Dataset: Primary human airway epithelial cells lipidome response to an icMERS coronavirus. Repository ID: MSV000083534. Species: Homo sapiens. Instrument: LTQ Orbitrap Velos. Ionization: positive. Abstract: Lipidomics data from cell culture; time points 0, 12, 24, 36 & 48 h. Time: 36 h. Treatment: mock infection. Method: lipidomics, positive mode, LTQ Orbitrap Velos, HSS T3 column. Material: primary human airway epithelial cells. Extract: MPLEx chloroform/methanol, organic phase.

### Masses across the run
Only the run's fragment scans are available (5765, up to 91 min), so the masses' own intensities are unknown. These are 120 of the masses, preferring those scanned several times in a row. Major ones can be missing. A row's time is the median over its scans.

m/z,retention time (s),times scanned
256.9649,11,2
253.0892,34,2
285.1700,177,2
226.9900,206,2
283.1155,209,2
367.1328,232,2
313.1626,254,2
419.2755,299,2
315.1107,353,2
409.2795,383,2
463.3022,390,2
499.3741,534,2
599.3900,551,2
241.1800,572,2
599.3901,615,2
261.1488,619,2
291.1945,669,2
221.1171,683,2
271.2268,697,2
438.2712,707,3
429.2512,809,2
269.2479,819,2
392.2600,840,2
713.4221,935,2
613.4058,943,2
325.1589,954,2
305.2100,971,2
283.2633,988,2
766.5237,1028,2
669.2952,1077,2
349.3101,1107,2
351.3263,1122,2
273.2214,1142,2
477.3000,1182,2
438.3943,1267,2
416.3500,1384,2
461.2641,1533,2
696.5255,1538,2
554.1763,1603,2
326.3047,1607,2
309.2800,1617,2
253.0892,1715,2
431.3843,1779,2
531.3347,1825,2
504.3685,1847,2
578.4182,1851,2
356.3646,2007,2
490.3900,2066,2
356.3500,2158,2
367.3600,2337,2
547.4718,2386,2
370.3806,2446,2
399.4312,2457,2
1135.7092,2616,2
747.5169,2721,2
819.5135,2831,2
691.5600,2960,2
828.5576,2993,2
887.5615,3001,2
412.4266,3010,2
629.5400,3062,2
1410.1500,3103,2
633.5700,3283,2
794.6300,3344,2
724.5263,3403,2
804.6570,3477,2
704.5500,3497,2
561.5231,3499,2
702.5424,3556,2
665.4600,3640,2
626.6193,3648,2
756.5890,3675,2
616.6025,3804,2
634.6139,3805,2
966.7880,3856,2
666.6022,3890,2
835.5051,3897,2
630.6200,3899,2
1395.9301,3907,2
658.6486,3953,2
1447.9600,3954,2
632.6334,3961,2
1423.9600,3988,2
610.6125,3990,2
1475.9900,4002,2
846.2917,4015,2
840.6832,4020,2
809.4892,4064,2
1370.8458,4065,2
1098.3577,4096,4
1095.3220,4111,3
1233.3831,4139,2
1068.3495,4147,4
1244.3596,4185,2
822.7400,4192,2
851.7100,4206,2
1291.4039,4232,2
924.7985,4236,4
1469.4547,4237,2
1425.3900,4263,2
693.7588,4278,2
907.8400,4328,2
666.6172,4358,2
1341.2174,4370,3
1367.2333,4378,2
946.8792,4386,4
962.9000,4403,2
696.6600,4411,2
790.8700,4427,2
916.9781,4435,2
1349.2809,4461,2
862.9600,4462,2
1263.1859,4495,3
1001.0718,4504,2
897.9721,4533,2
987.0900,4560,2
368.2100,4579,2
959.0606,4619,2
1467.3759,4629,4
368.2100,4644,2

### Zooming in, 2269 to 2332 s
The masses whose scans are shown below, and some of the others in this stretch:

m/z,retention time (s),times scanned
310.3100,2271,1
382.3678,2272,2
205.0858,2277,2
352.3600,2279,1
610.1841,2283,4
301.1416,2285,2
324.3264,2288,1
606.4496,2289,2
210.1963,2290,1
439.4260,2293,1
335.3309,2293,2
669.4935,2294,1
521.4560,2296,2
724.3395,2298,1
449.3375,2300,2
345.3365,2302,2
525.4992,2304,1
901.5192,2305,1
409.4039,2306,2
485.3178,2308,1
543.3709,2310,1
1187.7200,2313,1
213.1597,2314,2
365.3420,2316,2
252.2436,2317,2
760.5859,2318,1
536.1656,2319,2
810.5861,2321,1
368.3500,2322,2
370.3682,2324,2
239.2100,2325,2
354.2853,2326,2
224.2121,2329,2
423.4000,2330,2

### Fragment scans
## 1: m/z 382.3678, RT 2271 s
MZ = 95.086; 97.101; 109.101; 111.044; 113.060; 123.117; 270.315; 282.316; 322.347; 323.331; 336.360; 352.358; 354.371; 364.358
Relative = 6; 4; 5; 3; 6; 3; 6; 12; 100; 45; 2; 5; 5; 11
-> Ion C24H48NO2+, likely [M+H]+ of C24H47NO2; structure open. Confidence 0.94.
Annotated peaks: 95.086 C7H11+; 109.101 C8H13+; 113.060 C6H9O2+; 270.315 C18H40N+; 282.316 C19H40N+; 322.347 C22H44N+ (C2H4O2 lost); 323.331 C22H43O+ (C2H5NO lost); 352.358 C23H46NO+ (CH2O lost); 354.371 C23H48NO+ (CO lost); 364.358 C24H46NO+ (H2O lost)

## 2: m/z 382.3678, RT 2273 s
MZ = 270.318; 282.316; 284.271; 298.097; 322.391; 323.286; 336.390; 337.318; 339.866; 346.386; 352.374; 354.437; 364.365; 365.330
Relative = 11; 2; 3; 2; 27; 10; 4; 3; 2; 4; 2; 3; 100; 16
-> The ion is C24H48NO2+. This scan alone may not settle the call. Much of the strong signal is not assigned to this ion.

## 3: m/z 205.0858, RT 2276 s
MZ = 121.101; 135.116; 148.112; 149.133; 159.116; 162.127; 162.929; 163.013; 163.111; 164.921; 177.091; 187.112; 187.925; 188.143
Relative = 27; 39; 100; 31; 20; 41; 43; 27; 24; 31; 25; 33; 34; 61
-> Tentative composition C12H13O3+. The call may need more than this one scan.

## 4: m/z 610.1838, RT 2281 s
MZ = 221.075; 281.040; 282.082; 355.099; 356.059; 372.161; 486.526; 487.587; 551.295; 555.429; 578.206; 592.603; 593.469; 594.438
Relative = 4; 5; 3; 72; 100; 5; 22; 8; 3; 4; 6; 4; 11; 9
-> Likely siloxane background ion. This scan alone may not settle the call. Confidence 0.93.

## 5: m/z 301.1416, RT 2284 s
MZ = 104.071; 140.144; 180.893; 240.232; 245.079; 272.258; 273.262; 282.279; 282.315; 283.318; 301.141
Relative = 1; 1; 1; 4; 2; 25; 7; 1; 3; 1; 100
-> Tentative composition C16H22NaO4+.

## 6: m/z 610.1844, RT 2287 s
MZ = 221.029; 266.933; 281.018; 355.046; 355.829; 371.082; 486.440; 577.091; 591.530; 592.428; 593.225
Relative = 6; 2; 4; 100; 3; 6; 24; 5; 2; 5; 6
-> Likely siloxane background ion. This scan alone may not settle the call. Confidence 0.93.

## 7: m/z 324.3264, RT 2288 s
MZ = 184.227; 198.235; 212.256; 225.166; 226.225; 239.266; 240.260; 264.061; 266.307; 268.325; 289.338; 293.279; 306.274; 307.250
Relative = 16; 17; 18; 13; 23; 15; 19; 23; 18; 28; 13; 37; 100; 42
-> Tentative composition C21H42NO+. This scan alone may not settle the call.

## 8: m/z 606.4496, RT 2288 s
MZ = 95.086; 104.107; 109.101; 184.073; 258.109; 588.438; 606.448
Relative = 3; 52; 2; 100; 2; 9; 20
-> Level 3: LPC 24:1 | C32H64NO7P | [M+H]+.
Annotated peaks: 104.107 C5H14NO+; 184.073 C5H15NO4P+; 588.438 C32H63NO6P+ (H2O lost); 606.448 C32H65NO7P+ (precursor)

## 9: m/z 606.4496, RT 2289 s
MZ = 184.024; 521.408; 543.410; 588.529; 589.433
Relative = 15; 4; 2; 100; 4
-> The ion is C32H65NO7P+. This scan alone may not settle the call. Much of the strong signal is not assigned to this ion.

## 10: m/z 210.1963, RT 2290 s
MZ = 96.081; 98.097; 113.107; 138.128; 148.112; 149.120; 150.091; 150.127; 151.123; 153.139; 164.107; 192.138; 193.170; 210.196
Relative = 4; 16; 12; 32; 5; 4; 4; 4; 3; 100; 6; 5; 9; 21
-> Ion C12H24N3+, likely [M+H]+ of C12H23N3; structure open. Confidence 0.85.
Annotated peaks: 96.081 C6H10N+; 98.097 C6H12N+; 113.107 C6H13N2+ (C6H11N lost); 138.128 C9H16N+ (C3H8N2 lost); 153.139 C9H17N2+ (C3H7N lost); 193.170 C12H21N2+ (NH3 lost); 210.196 C12H24N3+ (precursor)

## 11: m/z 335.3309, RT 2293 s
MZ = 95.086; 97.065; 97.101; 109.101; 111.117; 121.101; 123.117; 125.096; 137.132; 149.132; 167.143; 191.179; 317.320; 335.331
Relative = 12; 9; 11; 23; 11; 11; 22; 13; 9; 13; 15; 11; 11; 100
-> Level 3: related to the [M+H-H2O]+ ion of Lactobacillic acid, CCCCCCC1CC1CCCCCCCCCC(=O)O, with +C4H8 (+56.0626 Da). 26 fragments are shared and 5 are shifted. Ion formula C23H43O+. The formula is firmer than the structure.
Annotated peaks: 95.086 C7H11+; 97.065 C6H9O+; 97.101 C7H13+; 109.101 C8H13+; 111.117 C8H15+; 121.101 C9H13+; 123.117 C9H15+; 125.096 C8H13O+; 137.132 C10H17+; 149.132 C11H17+; 167.143 C11H19O+; 191.179 C14H23+; 317.320 C23H41+ (H2O lost); 335.331 C23H43O+ (precursor)

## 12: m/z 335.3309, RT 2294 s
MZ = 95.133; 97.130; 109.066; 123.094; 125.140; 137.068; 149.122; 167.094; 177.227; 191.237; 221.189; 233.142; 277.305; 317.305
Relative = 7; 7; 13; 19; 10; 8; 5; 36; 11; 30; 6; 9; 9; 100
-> The ion is C23H43O+. This scan alone may not settle the call. Much of the strong signal is not assigned to this ion.

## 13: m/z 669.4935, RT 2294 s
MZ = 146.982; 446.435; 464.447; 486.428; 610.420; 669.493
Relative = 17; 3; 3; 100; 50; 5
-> Tentative composition C35H71N2NaO6P+. Confidence 0.60.
Annotated peaks: 146.982 C2H5NaO4P+; 610.420 C32H62NNaO6P+ (C3H9N lost); 669.493 C35H71N2NaO6P+ (precursor)

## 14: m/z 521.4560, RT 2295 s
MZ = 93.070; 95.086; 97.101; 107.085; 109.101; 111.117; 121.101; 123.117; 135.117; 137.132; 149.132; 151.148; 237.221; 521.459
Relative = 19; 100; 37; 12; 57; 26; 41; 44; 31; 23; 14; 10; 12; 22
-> Ion C33H61O4+, likely [M+H-H2O]+ of C33H62O5; structure open. Confidence 0.93.
Annotated peaks: 93.070 C7H9+; 95.086 C7H11+; 97.101 C7H13+; 107.085 C8H11+; 109.101 C8H13+; 111.117 C8H15+; 121.101 C9H13+; 123.117 C9H15+; 135.117 C10H15+; 137.132 C10H17+; 149.132 C11H17+; 151.148 C11H19+; 237.221 C16H29O+; 521.459 C33H61O4+ (precursor)

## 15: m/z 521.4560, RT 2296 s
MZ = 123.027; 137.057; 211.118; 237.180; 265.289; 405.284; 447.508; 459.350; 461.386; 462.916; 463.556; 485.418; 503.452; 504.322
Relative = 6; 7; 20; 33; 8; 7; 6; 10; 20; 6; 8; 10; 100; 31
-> The ion is C33H61O4+. This scan alone may not settle the call.

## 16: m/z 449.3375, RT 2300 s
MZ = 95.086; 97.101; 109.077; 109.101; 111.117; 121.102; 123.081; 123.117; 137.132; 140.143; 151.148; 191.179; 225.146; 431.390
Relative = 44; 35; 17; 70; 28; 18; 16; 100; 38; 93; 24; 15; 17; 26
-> Ranked ion formulas (unconfirmed): C26H45N2O4+ 0.56. Top candidate: [M+H]+ of C26H44N2O4. Assuming C26H45N2O4+: fragment formulas: 191.179 C14H23+, 151.148 C11H19+, 140.143 C9H18N+, 137.132 C10H17+, 123.117 C9H15+, 123.081 C8H11O+, 121.102 C9H13+, 111.117 C8H15+, 109.101 C8H13+, 109.077 C6H9N2+, 97.101 C7H13+, 95.086 C7H11+. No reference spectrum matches.

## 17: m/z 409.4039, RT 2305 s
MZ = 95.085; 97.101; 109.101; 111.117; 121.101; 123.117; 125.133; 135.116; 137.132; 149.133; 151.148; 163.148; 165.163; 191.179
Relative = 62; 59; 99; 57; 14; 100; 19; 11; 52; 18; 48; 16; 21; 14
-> Ion C27H53O2+, likely [M+H]+ of C27H52O2; structure open. Confidence 0.94.
Annotated peaks: 95.085 C7H11+; 97.101 C7H13+; 109.101 C8H13+; 111.117 C8H15+; 121.101 C9H13+; 123.117 C9H15+; 125.133 C9H17+; 135.116 C10H15+; 137.132 C10H17+; 149.133 C11H17+; 151.148 C11H19+; 163.148 C12H19+; 165.163 C12H21+; 191.179 C14H23+

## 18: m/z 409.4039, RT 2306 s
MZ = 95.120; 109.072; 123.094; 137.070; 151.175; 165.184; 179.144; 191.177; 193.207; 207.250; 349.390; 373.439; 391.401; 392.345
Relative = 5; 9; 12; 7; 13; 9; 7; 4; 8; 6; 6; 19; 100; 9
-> The ion is C27H53O2+. This scan alone may not settle the call. Much of the strong signal is not assigned to this ion.

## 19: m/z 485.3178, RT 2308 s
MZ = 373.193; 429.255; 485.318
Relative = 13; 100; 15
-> Tentative composition C30H46O3P+. Confidence 0.60. Class: Benzene and substituted derivatives.
Annotated peaks: 373.193 C22H30O3P+; 429.255 C26H38O3P+ (C4H8 lost); 485.318 C30H46O3P+ (precursor)

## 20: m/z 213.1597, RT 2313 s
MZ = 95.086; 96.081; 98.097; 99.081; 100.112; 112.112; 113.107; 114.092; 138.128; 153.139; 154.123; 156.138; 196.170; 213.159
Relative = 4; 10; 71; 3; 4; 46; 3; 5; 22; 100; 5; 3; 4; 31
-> Ion C11H21N2O2+, likely [M+H]+ of C11H20N2O2; structure open. Confidence 0.90.
Annotated peaks: 96.081 C6H10N+; 98.097 C6H12N+; 112.112 C7H14N+; 114.092 C6H12NO+ (C5H9NO lost); 138.128 C9H16N+ (C2H5NO2 lost); 153.139 C9H17N2+ (C2H4O2 lost); 154.123 C9H16NO+ (C2H5NO lost); 213.159 C11H21N2O2+ (precursor)

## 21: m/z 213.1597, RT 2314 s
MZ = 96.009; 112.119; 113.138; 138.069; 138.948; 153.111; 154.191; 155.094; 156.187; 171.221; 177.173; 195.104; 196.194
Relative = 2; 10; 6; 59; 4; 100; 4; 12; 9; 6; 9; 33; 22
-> The ion is C11H21N2O2+. This scan alone may not settle the call. Much of the strong signal is not assigned to this ion.

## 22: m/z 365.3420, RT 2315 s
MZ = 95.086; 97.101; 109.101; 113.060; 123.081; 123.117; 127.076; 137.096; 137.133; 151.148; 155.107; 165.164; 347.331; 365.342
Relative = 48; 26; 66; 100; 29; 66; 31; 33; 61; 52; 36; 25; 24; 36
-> The ion is C24H45O2+. Confidence 0.96.
Annotated peaks: 95.086 C7H11+; 97.101 C7H13+; 109.101 C8H13+; 113.060 C6H9O2+; 123.081 C8H11O+; 123.117 C9H15+; 127.076 C7H11O2+; 137.096 C9H13O+; 137.133 C10H17+; 151.148 C11H19+; 155.107 C9H15O2+; 165.164 C12H21+; 347.331 C24H43O+ (H2O lost); 365.342 C24H45O2+ (precursor)

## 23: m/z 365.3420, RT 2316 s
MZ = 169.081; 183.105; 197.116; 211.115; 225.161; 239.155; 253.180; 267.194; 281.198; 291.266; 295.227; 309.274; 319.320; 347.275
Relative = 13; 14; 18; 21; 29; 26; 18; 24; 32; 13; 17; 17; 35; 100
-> The ion is C24H45O2+. This scan alone may not settle the call. Much of the strong signal is not assigned to this ion.

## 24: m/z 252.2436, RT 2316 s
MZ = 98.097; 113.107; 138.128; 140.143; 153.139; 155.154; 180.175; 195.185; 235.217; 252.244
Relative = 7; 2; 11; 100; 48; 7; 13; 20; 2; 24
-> Ion C15H30N3+, likely [M+H]+ of C15H29N3; structure open. Confidence 0.98.
Annotated peaks: 98.097 C6H12N+; 138.128 C9H16N+; 140.143 C9H18N+; 153.139 C9H17N2+ (C6H13N lost); 155.154 C9H19N2+ (C6H11N lost); 180.175 C12H22N+ (C3H8N2 lost); 195.185 C12H23N2+ (C3H7N lost); 252.244 C15H30N3+ (precursor)

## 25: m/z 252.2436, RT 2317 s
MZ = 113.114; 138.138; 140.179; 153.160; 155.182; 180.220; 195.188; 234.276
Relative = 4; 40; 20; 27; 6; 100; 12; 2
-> The ion is C15H30N3+. This scan alone may not settle the call. Much of the strong signal is not assigned to this ion.

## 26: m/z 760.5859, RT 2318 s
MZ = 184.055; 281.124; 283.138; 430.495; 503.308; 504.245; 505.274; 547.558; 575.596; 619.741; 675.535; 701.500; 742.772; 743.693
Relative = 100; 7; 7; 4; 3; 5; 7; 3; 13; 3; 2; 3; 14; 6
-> The ion is C42H83NO8P+. This scan alone may not settle the call. Much of the strong signal is not assigned to this ion.

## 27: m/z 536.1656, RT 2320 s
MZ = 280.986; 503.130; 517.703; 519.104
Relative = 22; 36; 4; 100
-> Likely siloxane background ion. This scan alone may not settle the call. Confidence 0.93.

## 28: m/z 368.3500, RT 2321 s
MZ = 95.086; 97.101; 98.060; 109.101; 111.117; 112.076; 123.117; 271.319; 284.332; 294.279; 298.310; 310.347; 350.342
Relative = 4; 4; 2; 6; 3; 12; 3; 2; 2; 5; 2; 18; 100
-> Ion C23H46NO2+, likely [M+H]+ of C23H45NO2; structure open. Confidence 0.86.
Annotated peaks: 95.086 C7H11+; 109.101 C8H13+; 112.076 C6H10NO+; 294.279 C19H36NO+ (C4H10O lost); 310.347 C21H44N+ (C2H2O2 lost); 350.342 C23H44NO+ (H2O lost)
Candidates for C23H45NO2 [M+H]+, with the chance of each: CCCCCCCCCCCCCCCCCCNC(=O)CCC(C)=O (in silico), p=0.10; N-(3-hydroxypropyl)-3,7,11,15-tetramethylhexadec-2-enamide, CC(=CC(=O)NCCCO)CCCC(C)CCCC(C)CCCC(C)C, p=0.04; not listed, p=0.86

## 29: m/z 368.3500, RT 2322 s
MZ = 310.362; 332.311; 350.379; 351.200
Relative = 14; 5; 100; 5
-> The ion is C23H46NO2+. This scan alone may not settle the call. Much of the strong signal is not assigned to this ion.

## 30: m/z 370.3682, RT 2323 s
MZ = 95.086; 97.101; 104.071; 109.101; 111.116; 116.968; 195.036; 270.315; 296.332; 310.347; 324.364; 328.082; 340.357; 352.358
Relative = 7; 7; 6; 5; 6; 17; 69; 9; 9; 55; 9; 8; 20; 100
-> Tentative composition C23H48NO2+. This scan alone may not settle the call. Confidence 0.83.
Annotated peaks: 95.086 C7H11+; 97.101 C7H13+; 104.071 C4H10NO2+; 109.101 C8H13+; 111.116 C8H15+; 270.315 C18H40N+; 296.332 C20H42N+ (C3H6O2 lost); 310.347 C21H44N+ (C2H4O2 lost); 324.364 C22H46N+ (CH2O2 lost); 340.357 C22H46NO+ (CH2O lost); 352.358 C23H46NO+ (H2O lost)

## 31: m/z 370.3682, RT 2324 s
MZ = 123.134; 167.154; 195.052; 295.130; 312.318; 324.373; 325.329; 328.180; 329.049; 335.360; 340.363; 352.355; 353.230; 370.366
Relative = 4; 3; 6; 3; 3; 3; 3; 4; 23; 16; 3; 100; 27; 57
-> Tentative composition C23H48NO2+. Confidence 0.85.
Annotated peaks: 352.355 C23H46NO+ (H2O lost); 370.366 C23H48NO2+ (precursor)

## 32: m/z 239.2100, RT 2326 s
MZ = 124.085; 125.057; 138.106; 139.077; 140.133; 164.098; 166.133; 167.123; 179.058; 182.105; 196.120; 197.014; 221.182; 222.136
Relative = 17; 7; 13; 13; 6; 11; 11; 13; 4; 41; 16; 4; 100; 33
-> The ion is C14H27N2O+. This scan alone may not settle the call. Much of the strong signal is not assigned to this ion.

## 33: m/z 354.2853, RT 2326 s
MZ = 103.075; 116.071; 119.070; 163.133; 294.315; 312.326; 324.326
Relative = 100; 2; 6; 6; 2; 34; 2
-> Tentative composition C17H40NO6+. Confidence 0.68.
Annotated peaks: 103.075 C5H11O2+; 119.070 C5H11O3+; 163.133 C8H19O3+
Candidates for C17H36O6 [M+NH4]+, with the chance of each: CCCCOCCOCCOCOCCOCCOCCCC, p=0.30; not listed, p=0.70

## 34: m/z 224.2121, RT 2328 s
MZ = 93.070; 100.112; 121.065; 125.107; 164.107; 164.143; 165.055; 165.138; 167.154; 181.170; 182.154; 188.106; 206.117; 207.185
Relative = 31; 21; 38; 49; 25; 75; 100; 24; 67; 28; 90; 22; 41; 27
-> Tentative composition C13H26N3+. The call may need more than this one scan. Confidence 0.79.
Annotated peaks: 93.070 C7H9+; 100.112 C6H14N+; 125.107 C7H13N2+ (C6H13N lost); 164.143 C11H18N+ (C2H8N2 lost); 165.138 C10H17N2+ (C3H9N lost); 167.154 C10H19N2+ (C3H7N lost); 181.170 C11H21N2+ (C2H5N lost); 207.185 C13H23N2+ (NH3 lost)

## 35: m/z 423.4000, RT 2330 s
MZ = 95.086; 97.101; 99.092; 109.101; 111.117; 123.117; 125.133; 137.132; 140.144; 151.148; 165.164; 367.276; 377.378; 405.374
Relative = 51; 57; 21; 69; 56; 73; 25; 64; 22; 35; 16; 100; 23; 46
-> Small ions: 165.164 C12H21+, 151.148 C11H19+, 140.144 C9H18N+, 137.132 C10H17+, 125.133 C9H17+, 123.117 C9H15+, 111.117 C8H15+, 109.101 C8H13+, 99.092 C5H11N2+, 97.101 C7H13+, 95.086 C7H11+. No formula scored well. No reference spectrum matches.

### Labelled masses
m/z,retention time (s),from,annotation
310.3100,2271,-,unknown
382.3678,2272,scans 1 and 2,probably C24H47NO2 [M+H]+
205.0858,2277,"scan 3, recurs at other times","tentatively C12H13O3+ (perhaps background, or a peak's tail)"
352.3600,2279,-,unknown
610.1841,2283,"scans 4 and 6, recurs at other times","probably a siloxane background ion (perhaps background, or a peak's tail)"
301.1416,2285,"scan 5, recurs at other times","tentatively C16H22NaO4+ (perhaps background, or a peak's tail)"
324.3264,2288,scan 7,tentatively C21H42NO+
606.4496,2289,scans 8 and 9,"LPC 24:1, C32H64NO7P [M+H]+"
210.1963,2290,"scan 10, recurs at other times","probably C12H23N3 [M+H]+ (perhaps background, or a peak's tail)"
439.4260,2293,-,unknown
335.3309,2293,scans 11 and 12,C23H43O+
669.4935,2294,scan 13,tentatively C35H71N2NaO6P+
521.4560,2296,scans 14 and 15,probably C33H62O5 [M+H-H2O]+
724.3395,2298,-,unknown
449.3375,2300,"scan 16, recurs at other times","unknown (perhaps background, or a peak's tail)"
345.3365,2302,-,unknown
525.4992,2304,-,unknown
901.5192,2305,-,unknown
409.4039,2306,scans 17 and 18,probably C27H52O2 [M+H]+
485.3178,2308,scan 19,tentatively C30H46O3P+
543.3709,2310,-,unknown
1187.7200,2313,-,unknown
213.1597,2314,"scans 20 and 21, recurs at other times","probably C11H20N2O2 [M+H]+ (perhaps background, or a peak's tail)"
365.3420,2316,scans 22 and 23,C24H45O2+
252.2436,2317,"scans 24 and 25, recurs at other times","probably C15H29N3 [M+H]+ (perhaps background, or a peak's tail)"
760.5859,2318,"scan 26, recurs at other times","probably C42H83NO8P+ (the spectrum may be mixed) (perhaps background, or a peak's tail)"
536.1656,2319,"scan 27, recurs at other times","probably a siloxane background ion (perhaps background, or a peak's tail)"
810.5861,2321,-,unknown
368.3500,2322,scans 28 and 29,probably C23H45NO2 [M+H]+
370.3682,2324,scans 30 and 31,tentatively C23H48NO2+
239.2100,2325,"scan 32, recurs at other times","probably C14H27N2O+ (the spectrum may be mixed) (perhaps background, or a peak's tail)"
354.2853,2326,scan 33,tentatively C17H40NO6+
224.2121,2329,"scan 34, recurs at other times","tentatively C13H26N3+ (perhaps background, or a peak's tail)"
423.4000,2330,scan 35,unknown